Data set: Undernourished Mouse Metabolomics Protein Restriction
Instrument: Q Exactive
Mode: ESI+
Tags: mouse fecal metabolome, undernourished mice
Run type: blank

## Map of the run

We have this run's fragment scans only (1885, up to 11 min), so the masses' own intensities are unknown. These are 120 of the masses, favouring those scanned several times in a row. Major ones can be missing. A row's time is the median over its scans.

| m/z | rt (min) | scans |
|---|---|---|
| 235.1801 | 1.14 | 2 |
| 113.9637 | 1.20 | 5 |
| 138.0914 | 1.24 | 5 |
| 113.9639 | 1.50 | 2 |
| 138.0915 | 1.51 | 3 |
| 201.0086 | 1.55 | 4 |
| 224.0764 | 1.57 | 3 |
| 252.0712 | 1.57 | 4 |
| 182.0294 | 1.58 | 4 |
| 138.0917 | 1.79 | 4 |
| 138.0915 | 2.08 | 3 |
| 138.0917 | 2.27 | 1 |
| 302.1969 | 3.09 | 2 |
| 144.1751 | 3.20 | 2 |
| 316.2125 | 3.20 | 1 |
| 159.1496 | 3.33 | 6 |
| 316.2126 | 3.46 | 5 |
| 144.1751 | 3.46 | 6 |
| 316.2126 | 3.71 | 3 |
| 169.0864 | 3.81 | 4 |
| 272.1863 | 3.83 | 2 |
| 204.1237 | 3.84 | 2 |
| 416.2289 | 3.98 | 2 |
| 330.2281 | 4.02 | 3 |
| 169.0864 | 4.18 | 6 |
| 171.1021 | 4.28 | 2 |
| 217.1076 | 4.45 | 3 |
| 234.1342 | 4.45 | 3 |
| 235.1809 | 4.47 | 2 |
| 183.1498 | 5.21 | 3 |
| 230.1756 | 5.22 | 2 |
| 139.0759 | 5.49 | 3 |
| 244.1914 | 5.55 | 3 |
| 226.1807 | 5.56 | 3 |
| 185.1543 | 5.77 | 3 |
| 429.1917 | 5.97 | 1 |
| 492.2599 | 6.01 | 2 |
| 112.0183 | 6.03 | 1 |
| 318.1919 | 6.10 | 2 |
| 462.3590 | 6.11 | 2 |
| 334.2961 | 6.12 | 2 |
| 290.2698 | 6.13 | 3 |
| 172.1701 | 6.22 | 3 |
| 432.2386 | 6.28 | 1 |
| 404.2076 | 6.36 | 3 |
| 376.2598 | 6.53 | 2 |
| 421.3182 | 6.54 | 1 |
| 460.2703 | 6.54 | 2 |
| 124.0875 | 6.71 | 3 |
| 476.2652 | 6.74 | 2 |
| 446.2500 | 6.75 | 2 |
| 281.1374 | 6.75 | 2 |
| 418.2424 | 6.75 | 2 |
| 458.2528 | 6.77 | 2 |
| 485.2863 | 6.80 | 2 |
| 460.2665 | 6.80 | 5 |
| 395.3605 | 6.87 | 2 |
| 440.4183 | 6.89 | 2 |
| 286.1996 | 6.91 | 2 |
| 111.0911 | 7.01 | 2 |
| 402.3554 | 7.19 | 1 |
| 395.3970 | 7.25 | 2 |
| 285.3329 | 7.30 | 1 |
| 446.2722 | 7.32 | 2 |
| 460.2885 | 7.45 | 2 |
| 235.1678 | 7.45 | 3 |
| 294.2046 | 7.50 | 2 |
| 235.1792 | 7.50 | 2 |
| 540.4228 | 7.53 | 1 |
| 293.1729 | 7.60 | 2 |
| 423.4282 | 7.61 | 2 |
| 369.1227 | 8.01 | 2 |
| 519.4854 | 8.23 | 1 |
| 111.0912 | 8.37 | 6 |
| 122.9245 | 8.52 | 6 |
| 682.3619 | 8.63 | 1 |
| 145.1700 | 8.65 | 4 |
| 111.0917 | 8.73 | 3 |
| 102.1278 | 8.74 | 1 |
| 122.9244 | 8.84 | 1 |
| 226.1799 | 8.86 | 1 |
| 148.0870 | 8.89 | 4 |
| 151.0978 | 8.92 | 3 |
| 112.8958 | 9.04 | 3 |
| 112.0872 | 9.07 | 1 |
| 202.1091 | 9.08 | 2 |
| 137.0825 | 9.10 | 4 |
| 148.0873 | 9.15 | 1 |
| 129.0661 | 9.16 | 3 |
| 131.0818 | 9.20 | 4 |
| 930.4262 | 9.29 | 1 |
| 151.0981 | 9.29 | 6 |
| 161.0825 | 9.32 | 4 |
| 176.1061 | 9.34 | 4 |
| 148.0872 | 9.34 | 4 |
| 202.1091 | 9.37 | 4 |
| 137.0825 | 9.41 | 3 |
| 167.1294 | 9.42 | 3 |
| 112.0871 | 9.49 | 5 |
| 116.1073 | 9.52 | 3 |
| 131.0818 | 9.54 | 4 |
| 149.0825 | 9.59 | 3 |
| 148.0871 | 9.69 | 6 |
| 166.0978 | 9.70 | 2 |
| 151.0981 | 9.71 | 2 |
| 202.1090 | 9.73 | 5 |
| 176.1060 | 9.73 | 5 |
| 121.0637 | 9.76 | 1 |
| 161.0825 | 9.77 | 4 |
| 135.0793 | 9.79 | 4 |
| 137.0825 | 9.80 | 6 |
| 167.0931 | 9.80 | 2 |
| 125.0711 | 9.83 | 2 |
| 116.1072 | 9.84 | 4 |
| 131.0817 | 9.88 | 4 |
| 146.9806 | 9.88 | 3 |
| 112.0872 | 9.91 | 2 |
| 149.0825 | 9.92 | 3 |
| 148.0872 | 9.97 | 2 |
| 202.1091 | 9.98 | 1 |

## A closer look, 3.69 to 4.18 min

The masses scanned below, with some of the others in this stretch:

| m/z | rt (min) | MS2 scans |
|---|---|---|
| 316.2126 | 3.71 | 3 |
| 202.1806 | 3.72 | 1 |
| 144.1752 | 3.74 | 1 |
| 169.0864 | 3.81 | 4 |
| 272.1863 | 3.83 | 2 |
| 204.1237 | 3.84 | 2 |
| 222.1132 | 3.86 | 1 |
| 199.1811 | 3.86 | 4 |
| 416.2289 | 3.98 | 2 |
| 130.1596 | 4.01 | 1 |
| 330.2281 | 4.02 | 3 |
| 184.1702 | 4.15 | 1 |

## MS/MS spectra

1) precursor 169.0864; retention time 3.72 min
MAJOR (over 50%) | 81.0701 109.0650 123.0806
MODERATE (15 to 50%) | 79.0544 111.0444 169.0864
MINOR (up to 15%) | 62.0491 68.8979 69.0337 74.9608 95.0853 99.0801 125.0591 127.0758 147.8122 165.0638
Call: Likely formula C9H12O3 ([M+H]+, ion C9H13O3+).
Possible structures for C9H12O3 [M+H]+ (probability):
  0.27 3-methyl-2-(3-oxobutyl)-2H-furan-5-one, CC(=O)CCC1OC(=O)C=C1C
  0.14 3,5-dimethyl-5-(2-oxopropyl)furan-2-one, CC(=O)CC1(C)C=C(C)C(=O)O1
  0.05 CC(=O)CCC1=C(C)COC1=O (in silico)
  0.54 other
Peak formulas, by exact mass:
  69.0337 = C4H5O+
  79.0544 = C6H7+ (C3H6O3 lost)
  81.0701 = C6H9+ (C3H4O3 lost)
  95.0853 = C7H11+ (C2H2O3 lost)
  99.0801 = C6H11O+ (C3H2O2 lost)
  109.0650 = C7H9O+ (C2H4O2 lost)
  111.0444 = C6H7O2+ (C3H6O lost)
  123.0806 = C8H11O+ (CH2O2 lost)
  125.0591 = C7H9O2+ (C2H4O lost)
  127.0758 = C7H11O2+ (C2H2O lost)
  169.0864 = C9H13O3+ (precursor)

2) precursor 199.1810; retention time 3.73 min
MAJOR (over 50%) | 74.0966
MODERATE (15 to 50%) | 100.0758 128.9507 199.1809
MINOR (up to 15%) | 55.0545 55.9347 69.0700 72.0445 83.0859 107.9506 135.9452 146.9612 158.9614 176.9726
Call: Likely formula C11H22N2O ([M+H]+, ion C11H23N2O+). Likely class: Organic carbonic acids and derivatives.
Possible structures for C11H22N2O [M+H]+ (probability):
  0.20 3-cyclohexyl-1,1-diethylurea, CCN(CC)C(=O)NC1CCCCC1
  0.80 other
Peak formulas, by exact mass:
  55.0545 = C4H7+
  69.0700 = C5H9+
  72.0445 = C3H6NO+
  74.0966 = C4H12N+
  83.0859 = C6H11+
  100.0758 = C5H10NO+ (C6H13N lost)
  199.1809 = C11H23N2O+ (precursor)

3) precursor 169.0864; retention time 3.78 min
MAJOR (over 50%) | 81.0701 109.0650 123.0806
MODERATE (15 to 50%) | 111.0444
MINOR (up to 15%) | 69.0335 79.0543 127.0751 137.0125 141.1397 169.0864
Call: The ion is C9H13O3+.
Peak formulas, by exact mass:
  69.0335 = C4H5O+
  79.0543 = C6H7+ (C3H6O3 lost)
  81.0701 = C6H9+ (C3H4O3 lost)
  109.0650 = C7H9O+ (C2H4O2 lost)
  111.0444 = C6H7O2+ (C3H6O lost)
  123.0806 = C8H11O+ (CH2O2 lost)
  127.0751 = C7H11O2+ (C2H2O lost)
  169.0864 = C9H13O3+ (precursor)

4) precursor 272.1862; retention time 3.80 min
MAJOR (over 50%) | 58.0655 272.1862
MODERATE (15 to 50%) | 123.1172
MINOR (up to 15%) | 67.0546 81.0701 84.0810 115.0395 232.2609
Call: Likely formula C14H25NO4 ([M+H]+, ion C14H26NO4+). Likely class: Fatty Acyls.
Possible structures for C14H25NO4 [M+H]+ (probability):
  0.25 COC(=O)CCC(=O)OC1CC(C)(C)NC(C)(C)C1
  0.23 CC1(C)CC(OC(=O)CCCC(=O)O)CC(C)(C)N1
  0.04 CC(CC(=O)OC1CC(C)(C)NC(C)(C)C1)C(=O)O
  0.48 other
Peak formulas, by exact mass:
  58.0655 = C3H8N+
  81.0701 = C6H9+
  84.0810 = C5H10N+
  115.0395 = C5H7O3+
  123.1172 = C9H15+
  272.1862 = C14H26NO4+ (precursor)

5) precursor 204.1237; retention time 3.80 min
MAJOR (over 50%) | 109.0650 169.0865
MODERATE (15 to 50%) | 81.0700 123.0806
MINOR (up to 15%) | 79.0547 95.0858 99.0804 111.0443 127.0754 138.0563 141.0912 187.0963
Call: The ion is C9H18NO4+. Likely class: Lactones.
Peak formulas, by exact mass:
  79.0547 = C6H7+
  81.0700 = C6H9+
  95.0858 = C7H11+
  99.0804 = C6H11O+
  109.0650 = C7H9O+
  111.0443 = C6H7O2+
  123.0806 = C8H11O+
  127.0754 = C7H11O2+ (C2H7NO2 lost)
  141.0912 = C8H13O2+ (CH5NO2 lost)
  169.0865 = C9H13O3+ (H2O + NH3 lost)
  187.0963 = C9H15O4+ (NH3 lost)

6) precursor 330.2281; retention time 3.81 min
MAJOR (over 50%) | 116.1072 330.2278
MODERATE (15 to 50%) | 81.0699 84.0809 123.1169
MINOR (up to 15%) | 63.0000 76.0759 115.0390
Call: Likely formula C17H31NO5 ([M+H]+, ion C17H32NO5+). Likely class: Fatty Acyls.
Possible structures for C17H31NO5 [M+H]+ (probability):
  0.09 COCCN1C(C)(C)CC(OC(=O)CCCC(=O)O)CC1(C)C (in silico)
  0.06 COCCN1C(C)(C)CC(OC(=O)CCC(=O)OC)CC1(C)C (in silico)
  0.85 other
Peak formulas, by exact mass:
  76.0759 = C3H10NO+
  81.0699 = C6H9+
  84.0809 = C5H10N+
  115.0390 = C5H7O3+
  116.1072 = C6H14NO+
  123.1169 = C9H15+
  330.2278 = C17H32NO5+ (precursor)

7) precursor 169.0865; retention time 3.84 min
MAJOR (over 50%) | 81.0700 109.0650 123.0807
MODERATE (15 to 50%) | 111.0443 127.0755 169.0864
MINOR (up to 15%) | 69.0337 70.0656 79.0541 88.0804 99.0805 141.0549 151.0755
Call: The ion is C9H13O3+.
Peak formulas, by exact mass:
  69.0337 = C4H5O+
  79.0541 = C6H7+ (C3H6O3 lost)
  81.0700 = C6H9+ (C3H4O3 lost)
  99.0805 = C6H11O+ (C3H2O2 lost)
  109.0650 = C7H9O+ (C2H4O2 lost)
  111.0443 = C6H7O2+ (C3H6O lost)
  123.0807 = C8H11O+ (CH2O2 lost)
  127.0755 = C7H11O2+ (C2H2O lost)
  141.0549 = C7H9O3+ (C2H4 lost)
  151.0755 = C9H11O2+ (H2O lost)
  169.0864 = C9H13O3+ (precursor)

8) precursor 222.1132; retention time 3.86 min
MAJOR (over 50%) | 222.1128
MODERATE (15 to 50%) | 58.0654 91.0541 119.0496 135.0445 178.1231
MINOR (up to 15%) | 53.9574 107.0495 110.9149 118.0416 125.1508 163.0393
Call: The ion is C12H16NO3+.
Peak formulas, by exact mass:
  58.0654 = C3H8N+
  91.0541 = C7H7+
  107.0495 = C7H7O+
  119.0496 = C8H7O+
  135.0445 = C8H7O2+ (C4H9NO lost)
  163.0393 = C9H7O3+ (C3H9N lost)
  178.1231 = C11H16NO+ (CO2 lost)
  222.1128 = C12H16NO3+ (precursor)

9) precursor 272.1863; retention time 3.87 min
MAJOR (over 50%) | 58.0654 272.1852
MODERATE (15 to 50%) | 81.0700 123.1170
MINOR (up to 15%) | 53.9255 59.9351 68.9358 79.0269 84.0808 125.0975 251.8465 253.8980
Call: Likely formula C14H25NO4 ([M+H]+, ion C14H26NO4+). Likely class: Fatty Acyls.
Possible structures for C14H25NO4 [M+H]+ (probability):
  0.25 COC(=O)CCC(=O)OC1CC(C)(C)NC(C)(C)C1
  0.23 CC1(C)CC(OC(=O)CCCC(=O)O)CC(C)(C)N1
  0.04 CC(CC(=O)OC1CC(C)(C)NC(C)(C)C1)C(=O)O
  0.48 other
Peak formulas, by exact mass:
  58.0654 = C3H8N+
  81.0700 = C6H9+
  84.0808 = C5H10N+
  123.1170 = C9H15+
  125.0975 = C8H13O+
  272.1852 = C14H26NO4+ (precursor)

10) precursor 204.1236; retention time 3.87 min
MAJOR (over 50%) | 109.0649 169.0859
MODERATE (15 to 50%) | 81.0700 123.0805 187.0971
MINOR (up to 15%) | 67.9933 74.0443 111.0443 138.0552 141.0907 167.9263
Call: The ion is C9H18NO4+. Likely class: Lactones.
Peak formulas, by exact mass:
  81.0700 = C6H9+
  109.0649 = C7H9O+
  111.0443 = C6H7O2+
  123.0805 = C8H11O+
  141.0907 = C8H13O2+ (CH5NO2 lost)
  169.0859 = C9H13O3+ (H2O + NH3 lost)
  187.0971 = C9H15O4+ (NH3 lost)

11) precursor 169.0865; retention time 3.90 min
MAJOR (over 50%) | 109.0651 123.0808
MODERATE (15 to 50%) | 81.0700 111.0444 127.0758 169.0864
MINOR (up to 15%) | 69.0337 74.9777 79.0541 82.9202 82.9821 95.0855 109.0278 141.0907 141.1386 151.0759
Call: The ion is C9H13O3+.
Peak formulas, by exact mass:
  69.0337 = C4H5O+
  79.0541 = C6H7+ (C3H6O3 lost)
  81.0700 = C6H9+ (C3H4O3 lost)
  95.0855 = C7H11+ (C2H2O3 lost)
  109.0278 = C6H5O2+ (C3H8O lost)
  109.0651 = C7H9O+ (C2H4O2 lost)
  111.0444 = C6H7O2+ (C3H6O lost)
  123.0808 = C8H11O+ (CH2O2 lost)
  127.0758 = C7H11O2+ (C2H2O lost)
  141.0907 = C8H13O2+ (CO lost)
  151.0759 = C9H11O2+ (H2O lost)
  169.0864 = C9H13O3+ (precursor)

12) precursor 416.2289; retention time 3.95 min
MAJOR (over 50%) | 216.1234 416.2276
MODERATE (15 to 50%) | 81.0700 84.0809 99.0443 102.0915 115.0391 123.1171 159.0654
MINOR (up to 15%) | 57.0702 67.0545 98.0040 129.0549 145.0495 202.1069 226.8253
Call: Likely formula C20H33NO8 ([M+H]+, ion C20H34NO8+).
Peak formulas, by exact mass:
  57.0702 = C4H9+
  67.0545 = C5H7+
  81.0700 = C6H9+
  84.0809 = C5H10N+
  99.0443 = C5H7O2+
  102.0915 = C5H12NO+
  115.0391 = C5H7O3+
  123.1171 = C9H15+
  129.0549 = C6H9O3+
  145.0495 = C6H9O4+
  159.0654 = C7H11O4+
  202.1069 = C9H16NO4+
  216.1234 = C10H18NO4+
  416.2276 = C20H34NO8+ (precursor)

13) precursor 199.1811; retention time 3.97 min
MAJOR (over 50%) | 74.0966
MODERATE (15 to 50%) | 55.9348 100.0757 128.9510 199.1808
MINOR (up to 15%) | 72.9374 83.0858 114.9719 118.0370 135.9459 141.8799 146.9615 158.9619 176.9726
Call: Likely formula C11H22N2O ([M+H]+, ion C11H23N2O+). Likely class: Organic carbonic acids and derivatives.
Peak formulas, by exact mass:
  74.0966 = C4H12N+
  83.0858 = C6H11+
  100.0757 = C5H10NO+ (C6H13N lost)
  199.1808 = C11H23N2O+ (precursor)

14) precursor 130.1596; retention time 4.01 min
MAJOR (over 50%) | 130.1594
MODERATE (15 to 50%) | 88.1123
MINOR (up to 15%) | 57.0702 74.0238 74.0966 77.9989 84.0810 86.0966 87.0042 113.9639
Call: The ion is C8H20N+. Likely class: Organonitrogen compounds.
Peak formulas, by exact mass:
  57.0702 = C4H9+ (C4H11N lost)
  74.0966 = C4H12N+ (C4H8 lost)
  88.1123 = C5H14N+ (C3H6 lost)
  130.1594 = C8H20N+ (precursor)

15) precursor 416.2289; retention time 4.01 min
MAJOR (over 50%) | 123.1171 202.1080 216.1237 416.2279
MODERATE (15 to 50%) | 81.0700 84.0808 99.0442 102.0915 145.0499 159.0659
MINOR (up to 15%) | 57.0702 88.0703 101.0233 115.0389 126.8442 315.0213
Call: Likely formula C20H33NO8 ([M+H]+, ion C20H34NO8+).
Peak formulas, by exact mass:
  57.0702 = C4H9+
  81.0700 = C6H9+
  84.0808 = C5H10N+
  99.0442 = C5H7O2+
  101.0233 = C4H5O3+
  102.0915 = C5H12NO+
  115.0389 = C5H7O3+
  123.1171 = C9H15+
  145.0499 = C6H9O4+
  159.0659 = C7H11O4+
  202.1080 = C9H16NO4+
  216.1237 = C10H18NO4+
  416.2279 = C20H34NO8+ (precursor)

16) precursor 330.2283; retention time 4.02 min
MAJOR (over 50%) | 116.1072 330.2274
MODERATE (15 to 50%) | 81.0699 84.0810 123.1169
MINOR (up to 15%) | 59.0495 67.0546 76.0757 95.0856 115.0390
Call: Likely formula C17H31NO5 ([M+H]+, ion C17H32NO5+). Likely class: Fatty Acyls.
Possible structures for C17H31NO5 [M+H]+ (probability):
  0.09 COCCN1C(C)(C)CC(OC(=O)CCCC(=O)O)CC1(C)C (in silico)
  0.06 COCCN1C(C)(C)CC(OC(=O)CCC(=O)OC)CC1(C)C (in silico)
  0.85 other
Peak formulas, by exact mass:
  76.0757 = C3H10NO+
  81.0699 = C6H9+
  84.0810 = C5H10N+
  95.0856 = C7H11+
  115.0390 = C5H7O3+
  116.1072 = C6H14NO+
  123.1169 = C9H15+
  330.2274 = C17H32NO5+ (precursor)

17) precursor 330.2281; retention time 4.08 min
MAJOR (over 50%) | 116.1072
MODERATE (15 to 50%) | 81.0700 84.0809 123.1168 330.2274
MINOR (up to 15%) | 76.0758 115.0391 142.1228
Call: Likely formula C17H31NO5 ([M+H]+, ion C17H32NO5+). Likely class: Fatty Acyls.
Possible structures for C17H31NO5 [M+H]+ (probability):
  0.09 COCCN1C(C)(C)CC(OC(=O)CCCC(=O)O)CC1(C)C (in silico)
  0.06 COCCN1C(C)(C)CC(OC(=O)CCC(=O)OC)CC1(C)C (in silico)
  0.85 other
Peak formulas, by exact mass:
  76.0758 = C3H10NO+
  81.0700 = C6H9+
  84.0809 = C5H10N+
  115.0391 = C5H7O3+
  116.1072 = C6H14NO+
  123.1168 = C9H15+
  142.1228 = C8H16NO+
  330.2274 = C17H32NO5+ (precursor)

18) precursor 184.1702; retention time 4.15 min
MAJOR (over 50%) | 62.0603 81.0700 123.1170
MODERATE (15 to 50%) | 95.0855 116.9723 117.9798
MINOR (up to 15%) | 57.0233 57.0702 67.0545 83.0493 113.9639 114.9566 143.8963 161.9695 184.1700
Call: The ion is C11H22NO+.
Peak formulas, by exact mass:
  57.0702 = C4H9+
  62.0603 = C2H8NO+
  67.0545 = C5H7+
  81.0700 = C6H9+
  83.0493 = C5H7O+
  95.0855 = C7H11+ (C4H11NO lost)
  123.1170 = C9H15+ (C2H7NO lost)
  184.1700 = C11H22NO+ (precursor)

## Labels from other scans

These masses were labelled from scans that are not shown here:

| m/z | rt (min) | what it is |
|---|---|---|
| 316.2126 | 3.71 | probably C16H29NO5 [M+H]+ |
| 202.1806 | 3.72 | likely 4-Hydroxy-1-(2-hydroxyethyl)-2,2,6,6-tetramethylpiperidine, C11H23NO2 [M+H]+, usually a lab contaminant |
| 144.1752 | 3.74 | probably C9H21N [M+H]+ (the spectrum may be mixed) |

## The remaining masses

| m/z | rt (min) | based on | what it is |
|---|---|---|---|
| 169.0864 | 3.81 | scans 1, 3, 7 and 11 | probably C9H12O3 [M+H]+ |
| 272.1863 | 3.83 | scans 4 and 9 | probably C14H25NO4 [M+H]+ |
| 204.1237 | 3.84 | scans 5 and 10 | C9H18NO4+ |
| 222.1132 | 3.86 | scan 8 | C12H16NO3+ |
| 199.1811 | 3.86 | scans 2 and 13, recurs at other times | probably C11H22N2O [M+H]+ (perhaps background, or a peak's tail) |
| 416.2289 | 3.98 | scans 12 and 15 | probably C20H33NO8 [M+H]+ |
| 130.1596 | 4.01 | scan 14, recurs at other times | C8H20N+ (perhaps background, or a peak's tail) |
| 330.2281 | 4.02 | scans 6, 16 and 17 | probably C17H31NO5 [M+H]+ |
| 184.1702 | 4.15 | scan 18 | C11H22NO+ |